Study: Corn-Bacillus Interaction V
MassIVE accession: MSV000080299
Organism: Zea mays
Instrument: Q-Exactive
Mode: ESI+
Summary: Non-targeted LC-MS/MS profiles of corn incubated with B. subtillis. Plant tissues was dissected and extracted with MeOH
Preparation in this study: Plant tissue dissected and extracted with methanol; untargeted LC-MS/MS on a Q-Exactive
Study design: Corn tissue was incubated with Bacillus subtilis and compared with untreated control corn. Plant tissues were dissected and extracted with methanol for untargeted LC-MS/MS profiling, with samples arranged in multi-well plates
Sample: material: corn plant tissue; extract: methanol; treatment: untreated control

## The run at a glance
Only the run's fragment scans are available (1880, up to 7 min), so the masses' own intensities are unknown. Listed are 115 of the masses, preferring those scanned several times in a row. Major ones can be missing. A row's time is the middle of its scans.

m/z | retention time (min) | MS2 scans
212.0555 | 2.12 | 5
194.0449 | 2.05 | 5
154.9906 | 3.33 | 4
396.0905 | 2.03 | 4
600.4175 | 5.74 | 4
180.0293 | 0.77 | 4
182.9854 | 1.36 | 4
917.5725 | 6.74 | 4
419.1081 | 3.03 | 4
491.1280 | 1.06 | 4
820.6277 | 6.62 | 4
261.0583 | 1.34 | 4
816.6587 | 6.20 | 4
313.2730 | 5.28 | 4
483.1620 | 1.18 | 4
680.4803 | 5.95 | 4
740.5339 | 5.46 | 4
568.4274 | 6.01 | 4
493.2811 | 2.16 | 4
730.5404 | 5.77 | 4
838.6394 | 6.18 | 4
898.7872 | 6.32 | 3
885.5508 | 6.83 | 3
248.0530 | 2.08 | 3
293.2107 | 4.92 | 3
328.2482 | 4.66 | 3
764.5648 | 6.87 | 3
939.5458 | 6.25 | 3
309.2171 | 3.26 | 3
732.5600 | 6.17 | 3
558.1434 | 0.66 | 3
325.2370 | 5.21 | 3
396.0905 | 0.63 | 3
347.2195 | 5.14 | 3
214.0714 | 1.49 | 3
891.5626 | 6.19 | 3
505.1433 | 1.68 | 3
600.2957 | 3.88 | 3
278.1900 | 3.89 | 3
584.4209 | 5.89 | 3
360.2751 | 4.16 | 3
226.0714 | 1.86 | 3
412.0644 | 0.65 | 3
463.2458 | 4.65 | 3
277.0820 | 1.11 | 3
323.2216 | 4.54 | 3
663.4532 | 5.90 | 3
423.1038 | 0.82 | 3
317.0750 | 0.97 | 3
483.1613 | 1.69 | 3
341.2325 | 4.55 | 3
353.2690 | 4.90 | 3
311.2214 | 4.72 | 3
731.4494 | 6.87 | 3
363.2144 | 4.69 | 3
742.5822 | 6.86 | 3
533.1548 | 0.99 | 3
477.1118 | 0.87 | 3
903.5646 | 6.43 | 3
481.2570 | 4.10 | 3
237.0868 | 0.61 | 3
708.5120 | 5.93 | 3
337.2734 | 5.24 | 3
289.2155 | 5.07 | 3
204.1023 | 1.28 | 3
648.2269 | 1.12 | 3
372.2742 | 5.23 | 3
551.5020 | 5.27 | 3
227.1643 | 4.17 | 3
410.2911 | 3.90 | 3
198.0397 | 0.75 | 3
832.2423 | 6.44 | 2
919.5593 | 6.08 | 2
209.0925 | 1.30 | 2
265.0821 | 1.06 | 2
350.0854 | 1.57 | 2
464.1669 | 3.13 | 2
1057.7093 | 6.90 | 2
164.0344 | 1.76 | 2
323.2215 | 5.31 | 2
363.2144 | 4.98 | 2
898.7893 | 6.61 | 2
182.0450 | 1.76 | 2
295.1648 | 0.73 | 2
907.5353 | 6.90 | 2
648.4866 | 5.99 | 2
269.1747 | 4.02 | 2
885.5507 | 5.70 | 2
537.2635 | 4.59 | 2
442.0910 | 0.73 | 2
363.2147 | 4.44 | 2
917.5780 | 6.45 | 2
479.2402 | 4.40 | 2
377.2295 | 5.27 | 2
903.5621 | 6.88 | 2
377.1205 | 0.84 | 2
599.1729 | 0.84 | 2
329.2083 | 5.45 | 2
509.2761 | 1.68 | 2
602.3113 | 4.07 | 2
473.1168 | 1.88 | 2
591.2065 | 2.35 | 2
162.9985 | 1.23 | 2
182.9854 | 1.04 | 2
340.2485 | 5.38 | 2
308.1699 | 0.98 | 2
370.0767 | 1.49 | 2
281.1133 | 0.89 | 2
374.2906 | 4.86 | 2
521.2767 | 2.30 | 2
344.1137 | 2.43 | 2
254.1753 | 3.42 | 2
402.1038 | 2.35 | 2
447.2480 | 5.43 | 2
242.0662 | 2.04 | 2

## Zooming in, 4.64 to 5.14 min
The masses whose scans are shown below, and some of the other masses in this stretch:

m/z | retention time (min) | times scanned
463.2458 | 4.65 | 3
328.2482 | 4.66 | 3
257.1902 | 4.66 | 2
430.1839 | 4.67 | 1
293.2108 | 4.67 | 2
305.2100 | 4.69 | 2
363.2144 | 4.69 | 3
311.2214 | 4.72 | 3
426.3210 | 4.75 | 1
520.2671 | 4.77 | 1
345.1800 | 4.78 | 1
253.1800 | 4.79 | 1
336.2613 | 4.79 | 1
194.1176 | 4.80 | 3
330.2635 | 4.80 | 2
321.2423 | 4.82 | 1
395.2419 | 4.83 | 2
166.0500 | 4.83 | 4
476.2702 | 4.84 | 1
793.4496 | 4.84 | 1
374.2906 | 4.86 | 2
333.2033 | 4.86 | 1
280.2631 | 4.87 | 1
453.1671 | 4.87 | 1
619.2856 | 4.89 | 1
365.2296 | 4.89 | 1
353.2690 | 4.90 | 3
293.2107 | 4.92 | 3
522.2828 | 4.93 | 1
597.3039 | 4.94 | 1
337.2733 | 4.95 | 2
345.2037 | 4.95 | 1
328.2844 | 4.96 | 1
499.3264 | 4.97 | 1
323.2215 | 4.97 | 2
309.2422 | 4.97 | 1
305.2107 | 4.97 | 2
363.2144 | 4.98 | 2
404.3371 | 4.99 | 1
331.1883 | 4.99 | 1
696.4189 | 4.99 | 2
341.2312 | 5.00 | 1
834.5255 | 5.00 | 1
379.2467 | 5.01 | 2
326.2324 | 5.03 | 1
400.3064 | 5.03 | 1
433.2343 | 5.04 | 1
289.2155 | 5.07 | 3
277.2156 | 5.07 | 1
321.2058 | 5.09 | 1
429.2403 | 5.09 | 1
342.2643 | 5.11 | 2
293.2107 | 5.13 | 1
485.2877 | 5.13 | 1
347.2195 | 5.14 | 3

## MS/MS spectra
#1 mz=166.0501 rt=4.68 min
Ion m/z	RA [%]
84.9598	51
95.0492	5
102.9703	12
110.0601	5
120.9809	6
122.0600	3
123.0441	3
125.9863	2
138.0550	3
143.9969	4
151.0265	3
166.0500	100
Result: Probably not a sample metabolite as such: calcium adduct ion, CaC2H12N3O3+. (p = 0.59)

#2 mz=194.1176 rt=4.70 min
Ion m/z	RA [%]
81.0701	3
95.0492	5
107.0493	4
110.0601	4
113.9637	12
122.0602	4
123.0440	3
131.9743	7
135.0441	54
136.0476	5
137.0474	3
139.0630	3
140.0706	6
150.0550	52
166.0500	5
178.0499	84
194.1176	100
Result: Ion formula C11H16NO2+; adduct and structure open. (p = 0.97).
Peak formulas, by exact mass: 95.0492 C6H7O+ (C5H9NO lost) | 107.0493 C7H7O+ (C4H9NO lost) | 110.0601 C6H8NO+ (C5H8O lost) | 122.0602 C7H8NO+ (C4H8O lost) | 135.0441 C8H7O2+ (C3H9N lost) | 140.0706 C7H10NO2+ (C4H6 lost) | 150.0550 C8H8NO2+ (C3H8 lost) | 194.1176 C11H16NO2+ (precursor)

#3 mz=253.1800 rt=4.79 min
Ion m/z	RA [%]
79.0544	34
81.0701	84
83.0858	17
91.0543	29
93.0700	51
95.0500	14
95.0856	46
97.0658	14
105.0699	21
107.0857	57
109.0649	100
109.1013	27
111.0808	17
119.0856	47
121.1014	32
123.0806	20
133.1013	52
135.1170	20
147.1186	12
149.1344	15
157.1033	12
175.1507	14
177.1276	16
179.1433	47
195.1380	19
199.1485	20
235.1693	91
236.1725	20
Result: Ion formula C15H25O3+; adduct and structure open. (p = 1.00).
Peak formulas, by exact mass: 79.0544 C6H7+ | 81.0701 C6H9+ | 83.0858 C6H11+ | 91.0543 C7H7+ | 93.0700 C7H9+ | 95.0500 C6H7O+ | 95.0856 C7H11+ | 97.0658 C6H9O+ | 105.0699 C8H9+ | 107.0857 C8H11+ | 109.0649 C7H9O+ | 109.1013 C8H13+ | 111.0808 C7H11O+ | 119.0856 C9H11+ | 121.1014 C9H13+ | 123.0806 C8H11O+ | 133.1013 C10H13+ | 135.1170 C10H15+ | 177.1276 C12H17O+ (C3H8O2 lost) | 179.1433 C12H19O+ (C3H6O2 lost) | 195.1380 C12H19O2+ (C3H6O lost) | 199.1485 C15H19+ (3 H2O lost) | 235.1693 C15H23O2+ (H2O lost)

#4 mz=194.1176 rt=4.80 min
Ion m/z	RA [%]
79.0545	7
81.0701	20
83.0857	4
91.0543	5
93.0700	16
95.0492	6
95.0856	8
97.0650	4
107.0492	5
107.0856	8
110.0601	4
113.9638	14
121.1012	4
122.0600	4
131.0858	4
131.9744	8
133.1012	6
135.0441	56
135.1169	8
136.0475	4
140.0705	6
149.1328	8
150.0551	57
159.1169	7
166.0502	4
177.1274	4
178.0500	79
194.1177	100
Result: Ion formula C11H16NO2+; adduct and structure open. (p = 0.97).
Peak formulas, by exact mass: 79.0545 C6H7+ | 81.0701 C6H9+ | 83.0857 C6H11+ | 91.0543 C7H7+ | 93.0700 C7H9+ | 95.0492 C6H7O+ (C5H9NO lost) | 95.0856 C7H11+ (C4H5NO2 lost) | 97.0650 C6H9O+ (C5H7NO lost) | 107.0492 C7H7O+ (C4H9NO lost) | 107.0856 C8H11+ (C3H5NO2 lost) | 110.0601 C6H8NO+ (C5H8O lost) | 121.1012 C9H13+ (C2H3NO2 lost) | 122.0600 C7H8NO+ (C4H8O lost) | 131.0858 C10H11+ (CH5NO2 lost) | 133.1012 C10H13+ (CH3NO2 lost) | 135.0441 C8H7O2+ (C3H9N lost) | 135.1169 C10H15+ (CHNO2 lost) | 140.0705 C7H10NO2+ (C4H6 lost) | 150.0551 C8H8NO2+ (C3H8 lost) | 194.1177 C11H16NO2+ (precursor)

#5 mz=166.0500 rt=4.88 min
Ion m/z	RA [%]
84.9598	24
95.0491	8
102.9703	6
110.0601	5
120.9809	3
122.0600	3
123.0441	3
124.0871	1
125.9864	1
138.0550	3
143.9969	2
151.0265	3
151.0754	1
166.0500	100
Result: Probably not a sample metabolite as such: calcium adduct ion, CaC2H12N3O3+. (p = 0.59)

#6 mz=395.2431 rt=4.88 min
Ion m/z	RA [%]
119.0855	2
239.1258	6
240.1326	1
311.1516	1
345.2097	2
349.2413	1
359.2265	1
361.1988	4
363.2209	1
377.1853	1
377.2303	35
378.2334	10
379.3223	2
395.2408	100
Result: Tentative composition C20H36NaO6+. (p = 0.51).
Candidates for C20H36O6 [M+Na]+, with the chance of each: 0.06 13,14-Dihydro-19R-hydroxy-PGE1, CC(O)CCCC(O)CCC1C(O)CC(=O)C1CCCCCCC(=O)O | 0.04 TXB1, CCCCCC(O)C=CC1OC(O)CC(O)C1CCCCCCC(=O)O | 0.90 none of these
Peak formulas, by exact mass: 119.0855 C9H11+ | 239.1258 C11H20NaO4+ | 377.2303 C20H34NaO5+ (H2O lost) | 395.2408 C20H36NaO6+ (precursor)

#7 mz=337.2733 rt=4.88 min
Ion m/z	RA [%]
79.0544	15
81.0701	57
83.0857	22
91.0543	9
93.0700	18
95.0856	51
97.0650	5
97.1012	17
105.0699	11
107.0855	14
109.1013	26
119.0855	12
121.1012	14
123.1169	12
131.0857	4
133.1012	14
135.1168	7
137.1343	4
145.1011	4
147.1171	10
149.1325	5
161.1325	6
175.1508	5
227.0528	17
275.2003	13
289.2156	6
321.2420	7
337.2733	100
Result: Tentatively the lipid MG 18:2 (C21H38O4, [M+H-H2O]+). (p = 0.57).
Peak formulas, by exact mass: 79.0544 C6H7+ | 81.0701 C6H9+ | 83.0857 C6H11+ | 91.0543 C7H7+ | 93.0700 C7H9+ | 95.0856 C7H11+ | 97.0650 C6H9O+ | 97.1012 C7H13+ | 105.0699 C8H9+ | 107.0855 C8H11+ | 109.1013 C8H13+ | 119.0855 C9H11+ | 121.1012 C9H13+ | 123.1169 C9H15+ | 131.0857 C10H11+ | 133.1012 C10H13+ | 135.1168 C10H15+ | 145.1011 C11H13+ | 147.1171 C11H15+ | 149.1325 C11H17+ | 161.1325 C12H17+ | 275.2003 C18H27O2+ | 289.2156 C19H29O2+ | 321.2420 C20H33O3+ (CH4 lost) | 337.2733 C21H37O3+ (precursor)

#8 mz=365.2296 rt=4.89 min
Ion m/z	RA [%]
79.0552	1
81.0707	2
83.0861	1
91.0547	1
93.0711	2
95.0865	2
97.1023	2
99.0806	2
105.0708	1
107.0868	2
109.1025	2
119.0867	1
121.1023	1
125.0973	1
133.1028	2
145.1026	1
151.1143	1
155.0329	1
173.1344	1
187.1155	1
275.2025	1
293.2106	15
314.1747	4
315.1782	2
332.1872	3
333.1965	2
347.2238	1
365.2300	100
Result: Likely formula C19H34O5 ([M+Na]+, ion C19H34NaO5+). This ion alone may not settle the call. (p = 0.87).
Peak formulas, by exact mass: 79.0552 C6H7+ | 81.0707 C6H9+ | 91.0547 C7H7+ | 95.0865 C7H11+ | 99.0806 C6H11O+ | 105.0708 C8H9+ | 121.1023 C9H13+ | 365.2300 C19H34NaO5+ (precursor)

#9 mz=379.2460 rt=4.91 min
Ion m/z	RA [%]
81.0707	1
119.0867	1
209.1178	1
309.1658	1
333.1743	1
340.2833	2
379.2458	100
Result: Tentative composition C20H36NaO5+. This ion alone may not settle the call.

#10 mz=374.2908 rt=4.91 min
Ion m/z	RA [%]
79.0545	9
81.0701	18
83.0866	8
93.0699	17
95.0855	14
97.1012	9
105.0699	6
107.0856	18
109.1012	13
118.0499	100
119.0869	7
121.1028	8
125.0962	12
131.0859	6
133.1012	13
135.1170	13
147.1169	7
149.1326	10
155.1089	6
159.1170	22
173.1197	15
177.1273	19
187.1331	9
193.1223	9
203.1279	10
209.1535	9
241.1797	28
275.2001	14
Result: Tentative composition C20H40NO5+. This scan alone may not settle the call. (p = 0.88).
Peak formulas, by exact mass: 79.0545 C6H7+ | 81.0701 C6H9+ | 83.0866 C6H11+ | 93.0699 C7H9+ | 95.0855 C7H11+ | 97.1012 C7H13+ | 105.0699 C8H9+ | 107.0856 C8H11+ | 109.1012 C8H13+ | 125.0962 C8H13O+ | 131.0859 C10H11+ | 133.1012 C10H13+ | 135.1170 C10H15+ | 147.1169 C11H15+ | 149.1326 C11H17+ | 159.1170 C12H15+ | 173.1197 C12H15N+• | 177.1273 C12H17O+ | 187.1331 C10H19O3+ | 193.1223 C12H17O2+ | 203.1279 C10H19O4+ | 241.1797 C14H25O3+ | 275.2001 C18H27O2+

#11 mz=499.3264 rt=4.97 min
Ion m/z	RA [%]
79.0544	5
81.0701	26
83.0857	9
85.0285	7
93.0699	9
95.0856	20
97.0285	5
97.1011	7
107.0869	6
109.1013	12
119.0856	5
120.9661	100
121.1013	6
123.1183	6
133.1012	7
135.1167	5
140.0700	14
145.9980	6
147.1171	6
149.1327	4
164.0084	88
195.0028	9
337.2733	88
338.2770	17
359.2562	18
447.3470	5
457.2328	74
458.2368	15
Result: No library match. No formula scored well. Neutral losses: C6H10O5 to 337.2733. Fragments with one fitting formula: 147.1171 C11H15+, 133.1012 C10H13+, 121.1013 C9H13+, 109.1013 C8H13+, 97.1011 C7H13+, 95.0856 C7H11+, 93.0699 C7H9+, 85.0285 C4H5O2+, 83.0857 C6H11+, 81.0701 C6H9+.

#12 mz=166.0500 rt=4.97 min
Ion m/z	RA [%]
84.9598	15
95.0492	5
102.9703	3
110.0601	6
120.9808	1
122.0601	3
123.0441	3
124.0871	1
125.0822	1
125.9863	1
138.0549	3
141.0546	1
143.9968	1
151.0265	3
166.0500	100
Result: Probably not a sample metabolite as such: calcium adduct ion, CaC2H12N3O3+. (p = 0.59)

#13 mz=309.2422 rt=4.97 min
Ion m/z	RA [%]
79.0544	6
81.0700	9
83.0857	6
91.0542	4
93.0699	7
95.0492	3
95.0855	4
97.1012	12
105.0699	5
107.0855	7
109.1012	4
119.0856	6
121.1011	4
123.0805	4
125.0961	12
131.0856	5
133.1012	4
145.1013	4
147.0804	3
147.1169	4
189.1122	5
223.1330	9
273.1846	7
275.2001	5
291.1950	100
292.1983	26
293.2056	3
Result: Tentative composition C19H33O3+. Much of the strong signal is not assigned to this ion.

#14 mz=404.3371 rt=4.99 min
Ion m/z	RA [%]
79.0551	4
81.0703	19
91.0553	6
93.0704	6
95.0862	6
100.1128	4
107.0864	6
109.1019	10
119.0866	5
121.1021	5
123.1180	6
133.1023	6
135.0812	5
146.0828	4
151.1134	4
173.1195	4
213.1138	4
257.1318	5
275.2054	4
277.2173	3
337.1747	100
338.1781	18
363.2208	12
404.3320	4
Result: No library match. No formula scored well. Fragments with one fitting formula: 121.1021 C9H13+, 119.0866 C9H11+, 109.1019 C8H13+, 107.0864 C8H11+, 95.0862 C7H11+, 93.0704 C7H9+, 91.0553 C7H7+, 81.0703 C6H9+.

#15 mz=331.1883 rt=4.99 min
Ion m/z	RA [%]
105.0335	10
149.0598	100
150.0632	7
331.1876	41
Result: [M+Na]+ of C18H28O4; best candidate, uncertain: 2-(2-heptoxyethoxy)ethyl benzoate, CCCCCCCOCCOCCOC(=O)c1ccccc1. (p = 0.57).
Candidates for C18H28O4 [M+Na]+, with the chance of each: 0.57 2-(2-heptoxyethoxy)ethyl benzoate, CCCCCCCOCCOCCOC(=O)c1ccccc1 | 0.43 none of these
Peak formulas, by exact mass: 105.0335 C7H5O+ | 149.0598 C9H9O2+ | 331.1876 C18H28NaO4+ (precursor)

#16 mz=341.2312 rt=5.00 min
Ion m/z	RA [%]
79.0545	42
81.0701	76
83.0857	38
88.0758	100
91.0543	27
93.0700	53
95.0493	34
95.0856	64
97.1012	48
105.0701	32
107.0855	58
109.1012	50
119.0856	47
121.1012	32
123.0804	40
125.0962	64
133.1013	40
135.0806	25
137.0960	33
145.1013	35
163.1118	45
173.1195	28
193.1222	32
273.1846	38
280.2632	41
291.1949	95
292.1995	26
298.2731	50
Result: Likely formula C19H32O5 ([M+H]+, ion C19H33O5+). (p = 0.75).
Peak formulas, by exact mass: 79.0545 C6H7+ | 81.0701 C6H9+ | 83.0857 C6H11+ | 91.0543 C7H7+ | 93.0700 C7H9+ | 95.0493 C6H7O+ | 95.0856 C7H11+ | 97.1012 C7H13+ | 105.0701 C8H9+ | 107.0855 C8H11+ | 109.1012 C8H13+ | 119.0856 C9H11+ | 121.1012 C9H13+ | 123.0804 C8H11O+ | 125.0962 C8H13O+ | 133.1013 C10H13+ | 135.0806 C9H11O+ | 137.0960 C9H13O+ | 145.1013 C11H13+ | 163.1118 C11H15O+ | 193.1222 C12H17O2+ | 273.1846 C18H25O2+ | 291.1949 C18H27O3+

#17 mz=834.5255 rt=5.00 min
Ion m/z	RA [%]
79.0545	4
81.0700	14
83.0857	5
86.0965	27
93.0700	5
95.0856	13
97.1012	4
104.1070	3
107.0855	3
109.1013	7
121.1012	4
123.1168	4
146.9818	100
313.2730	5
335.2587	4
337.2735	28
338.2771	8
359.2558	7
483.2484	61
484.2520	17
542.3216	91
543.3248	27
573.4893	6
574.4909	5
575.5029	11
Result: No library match. No formula scored well. Fragments with one fitting formula: 109.1013 C8H13+, 95.0856 C7H11+, 86.0965 C5H12N+, 83.0857 C6H11+, 81.0700 C6H9+.

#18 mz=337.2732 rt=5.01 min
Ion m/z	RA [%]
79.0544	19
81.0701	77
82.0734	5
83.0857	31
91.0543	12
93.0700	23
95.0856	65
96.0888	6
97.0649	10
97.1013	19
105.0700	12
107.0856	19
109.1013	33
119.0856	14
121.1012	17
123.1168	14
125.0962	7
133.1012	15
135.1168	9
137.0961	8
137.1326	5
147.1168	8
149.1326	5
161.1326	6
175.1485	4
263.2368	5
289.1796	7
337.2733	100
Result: Tentatively the lipid MG 18:2 (C21H38O4, [M+H-H2O]+). (p = 0.58).
Peak formulas, by exact mass: 79.0544 C6H7+ | 81.0701 C6H9+ | 83.0857 C6H11+ | 91.0543 C7H7+ | 93.0700 C7H9+ | 95.0856 C7H11+ | 97.0649 C6H9O+ | 97.1013 C7H13+ | 105.0700 C8H9+ | 107.0856 C8H11+ | 109.1013 C8H13+ | 119.0856 C9H11+ | 121.1012 C9H13+ | 123.1168 C9H15+ | 125.0962 C8H13O+ | 133.1012 C10H13+ | 135.1168 C10H15+ | 137.0961 C9H13O+ | 137.1326 C10H17+ | 147.1168 C11H15+ | 149.1326 C11H17+ | 161.1326 C12H17+ | 175.1485 C13H19+ | 263.2368 C18H31O+ (C3H6O2 lost) | 337.2733 C21H37O3+ (precursor)

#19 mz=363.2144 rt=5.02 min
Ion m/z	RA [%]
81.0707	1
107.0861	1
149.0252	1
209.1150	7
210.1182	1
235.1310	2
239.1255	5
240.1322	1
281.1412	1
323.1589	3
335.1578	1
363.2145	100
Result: Comes out with scan 16, and together they fit one molecule, C19H32O5, as [M+H]+ there and [M+Na]+ here. So this ion is probably C19H32NaO5+.
Peak formulas, by exact mass: 81.0707 C6H9+ | 107.0861 C8H11+ | 209.1150 C10H18NaO3+ | 235.1310 C12H20NaO3+ | 239.1255 C11H20NaO4+ | 363.2145 C19H32NaO5+ (precursor)

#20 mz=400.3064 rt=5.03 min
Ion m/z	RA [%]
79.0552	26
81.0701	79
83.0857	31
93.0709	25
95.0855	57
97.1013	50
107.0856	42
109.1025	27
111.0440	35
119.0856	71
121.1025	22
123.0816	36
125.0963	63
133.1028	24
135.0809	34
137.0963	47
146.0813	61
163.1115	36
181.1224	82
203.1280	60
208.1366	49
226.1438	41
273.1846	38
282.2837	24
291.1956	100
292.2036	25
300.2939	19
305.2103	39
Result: Tentative composition C22H42NO5+. This scan alone may not settle the call. (p = 0.85).
Peak formulas, by exact mass: 79.0552 C6H7+ | 81.0701 C6H9+ | 83.0857 C6H11+ | 93.0709 C7H9+ | 95.0855 C7H11+ | 97.1013 C7H13+ | 107.0856 C8H11+ | 111.0440 C6H7O2+ | 119.0856 C9H11+ | 125.0963 C8H13O+ | 135.0809 C9H11O+ | 137.0963 C9H13O+ | 163.1115 C11H15O+ | 181.1224 C11H17O2+ | 203.1280 C10H19O4+ | 226.1438 C12H20NO3+ | 305.2103 C19H29O3+

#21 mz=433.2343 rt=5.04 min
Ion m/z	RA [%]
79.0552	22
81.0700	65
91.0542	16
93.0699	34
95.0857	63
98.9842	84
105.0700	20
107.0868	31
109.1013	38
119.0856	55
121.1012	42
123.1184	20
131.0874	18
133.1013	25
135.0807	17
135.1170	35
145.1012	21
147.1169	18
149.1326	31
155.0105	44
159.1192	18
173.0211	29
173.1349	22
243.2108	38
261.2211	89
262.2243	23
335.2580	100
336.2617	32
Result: Likely formula C21H37O7P ([M+H]+, ion C21H38O7P+). (p = 0.90). Likely class: Glycerophospholipids.
Peak formulas, by exact mass: 79.0552 C6H7+ | 81.0700 C6H9+ | 91.0542 C7H7+ | 93.0699 C7H9+ | 95.0857 C7H11+ | 98.9842 H4O4P+ | 105.0700 C8H9+ | 109.1013 C8H13+ | 119.0856 C9H11+ | 121.1012 C9H13+ | 133.1013 C10H13+ | 135.0807 C9H11O+ | 135.1170 C10H15+ | 145.1012 C11H13+ | 147.1169 C11H15+ | 149.1326 C11H17+ | 155.0105 C3H8O5P+ | 173.0211 C3H10O6P+ | 243.2108 C18H27+ | 261.2211 C18H29O+ | 335.2580 C21H35O3+ (H3PO4 lost)

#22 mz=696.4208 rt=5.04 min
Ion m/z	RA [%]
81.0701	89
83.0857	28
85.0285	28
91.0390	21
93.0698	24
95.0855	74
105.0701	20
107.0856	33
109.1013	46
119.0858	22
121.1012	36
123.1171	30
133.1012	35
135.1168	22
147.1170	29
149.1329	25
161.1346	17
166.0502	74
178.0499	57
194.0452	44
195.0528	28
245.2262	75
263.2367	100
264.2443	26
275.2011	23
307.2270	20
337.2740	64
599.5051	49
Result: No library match. No formula scored well. Fragments with one fitting formula: 149.1329 C11H17+, 147.1170 C11H15+, 135.1168 C10H15+, 133.1012 C10H13+, 123.1171 C9H15+, 121.1012 C9H13+, 119.0858 C9H11+, 109.1013 C8H13+, 107.0856 C8H11+, 105.0701 C8H9+, 95.0855 C7H11+, 93.0698 C7H9+, 91.0390 C3H7O3+, 85.0285 C4H5O2+, 83.0857 C6H11+, 81.0701 C6H9+.

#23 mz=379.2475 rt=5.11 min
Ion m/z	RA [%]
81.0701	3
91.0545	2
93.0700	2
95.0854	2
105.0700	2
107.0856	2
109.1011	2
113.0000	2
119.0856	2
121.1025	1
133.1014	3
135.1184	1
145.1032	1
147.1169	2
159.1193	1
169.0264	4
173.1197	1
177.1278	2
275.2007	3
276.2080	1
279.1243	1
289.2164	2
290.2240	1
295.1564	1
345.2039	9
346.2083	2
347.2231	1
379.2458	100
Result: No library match. No formula scored well. Fragments with one fitting formula: 147.1169 C11H15+, 133.1014 C10H13+, 119.0856 C9H11+, 109.1011 C8H13+, 107.0856 C8H11+, 105.0700 C8H9+, 95.0854 C7H11+, 93.0700 C7H9+, 91.0545 C7H7+, 81.0701 C6H9+.

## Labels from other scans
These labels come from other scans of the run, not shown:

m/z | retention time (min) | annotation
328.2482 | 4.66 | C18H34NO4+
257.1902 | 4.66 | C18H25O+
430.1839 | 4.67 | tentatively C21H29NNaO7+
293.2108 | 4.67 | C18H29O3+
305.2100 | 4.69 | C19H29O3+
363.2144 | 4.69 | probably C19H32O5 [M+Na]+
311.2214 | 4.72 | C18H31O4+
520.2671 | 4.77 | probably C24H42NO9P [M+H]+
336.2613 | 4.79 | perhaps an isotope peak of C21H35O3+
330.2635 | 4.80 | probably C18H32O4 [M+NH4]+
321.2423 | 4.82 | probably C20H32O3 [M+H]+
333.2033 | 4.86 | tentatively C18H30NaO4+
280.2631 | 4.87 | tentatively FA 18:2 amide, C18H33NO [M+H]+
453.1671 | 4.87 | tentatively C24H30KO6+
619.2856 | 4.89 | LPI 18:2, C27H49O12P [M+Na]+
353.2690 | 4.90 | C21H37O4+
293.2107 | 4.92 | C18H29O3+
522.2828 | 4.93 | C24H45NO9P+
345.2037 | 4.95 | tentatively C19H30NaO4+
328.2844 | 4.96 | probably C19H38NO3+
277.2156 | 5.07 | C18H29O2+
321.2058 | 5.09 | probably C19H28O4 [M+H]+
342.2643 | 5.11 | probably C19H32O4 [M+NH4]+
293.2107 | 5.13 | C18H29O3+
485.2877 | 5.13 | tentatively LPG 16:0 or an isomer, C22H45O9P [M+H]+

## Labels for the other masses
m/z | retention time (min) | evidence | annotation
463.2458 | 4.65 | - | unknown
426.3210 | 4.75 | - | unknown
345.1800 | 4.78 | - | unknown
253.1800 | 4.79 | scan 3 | C15H25O3+
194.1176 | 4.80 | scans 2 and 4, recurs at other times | C11H16NO2+ (perhaps background, or a peak's tail)
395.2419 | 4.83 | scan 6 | tentatively C20H36NaO6+
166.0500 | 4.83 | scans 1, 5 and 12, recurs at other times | probably a calcium adduct ion (perhaps background, or a peak's tail)
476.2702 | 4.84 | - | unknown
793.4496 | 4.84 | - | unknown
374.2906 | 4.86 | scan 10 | tentatively C20H40NO5+
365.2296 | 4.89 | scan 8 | probably C19H34O5 [M+Na]+
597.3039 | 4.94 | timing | probably [M+H]+ of the molecule that gives 619.2856 (LPI 18:2)
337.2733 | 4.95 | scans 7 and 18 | tentatively MG 18:2, C21H38O4 [M+H-H2O]+
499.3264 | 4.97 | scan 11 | unknown
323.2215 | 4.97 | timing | probably [M+H-H2O]+ of the molecule that gives 341.2312 (C19H32O5)
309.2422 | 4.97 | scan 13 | tentatively C19H33O3+ (the spectrum may be mixed)
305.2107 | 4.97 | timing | probably [M+H-2H2O]+ of the molecule that gives 341.2312 (C19H32O5)
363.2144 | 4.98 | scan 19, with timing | probably [M+Na]+ of the molecule that gives 341.2312 (C19H32O5)
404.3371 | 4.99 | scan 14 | unknown
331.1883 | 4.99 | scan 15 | tentatively 2-(2-heptoxyethoxy)ethyl benzoate, C18H28O4 [M+Na]+, usually a lab contaminant
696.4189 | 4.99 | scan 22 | unknown
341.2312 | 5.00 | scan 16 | probably C19H32O5 [M+H]+
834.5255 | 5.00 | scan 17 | unknown
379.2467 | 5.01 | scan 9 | tentatively C20H36NaO5+
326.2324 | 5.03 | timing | probably [M+NH4]+ of the molecule that gives 331.1883 (tentatively 2-(2-heptoxyethoxy)ethyl benzoate), usually a lab contaminant
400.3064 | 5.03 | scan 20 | tentatively C22H42NO5+
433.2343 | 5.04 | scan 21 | probably C21H37O7P [M+H]+
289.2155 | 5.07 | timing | probably [M+H-2H2O]+ of the molecule that gives 342.2643 (C19H32O4)
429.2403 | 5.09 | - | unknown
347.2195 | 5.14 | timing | probably [M+Na]+ of the molecule that gives 342.2643 (C19H32O4)

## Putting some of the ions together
- At 4.89 min, 2 masses probably come from one molecule, LPI 18:2 (C27H49O12P): 619.2856 [M+Na]+ and 597.3039 [M+H]+.
- At 4.99 min, 2 masses probably come from one molecule, tentatively 2-(2-heptoxyethoxy)ethyl benzoate (C18H28O4), usually a lab contaminant: 331.1883 [M+Na]+ and 326.2324 [M+NH4]+.
- At 5.00 min, 4 masses probably come from one molecule, C19H32O5: 341.2312 [M+H]+, 363.2144 [M+Na]+, 323.2215 [M+H-H2O]+ and 305.2107 [M+H-2H2O]+.
- At 5.11 min, 3 masses probably come from one molecule, C19H32O4: 342.2643 [M+NH4]+, 347.2195 [M+Na]+ and 289.2155 [M+H-2H2O]+.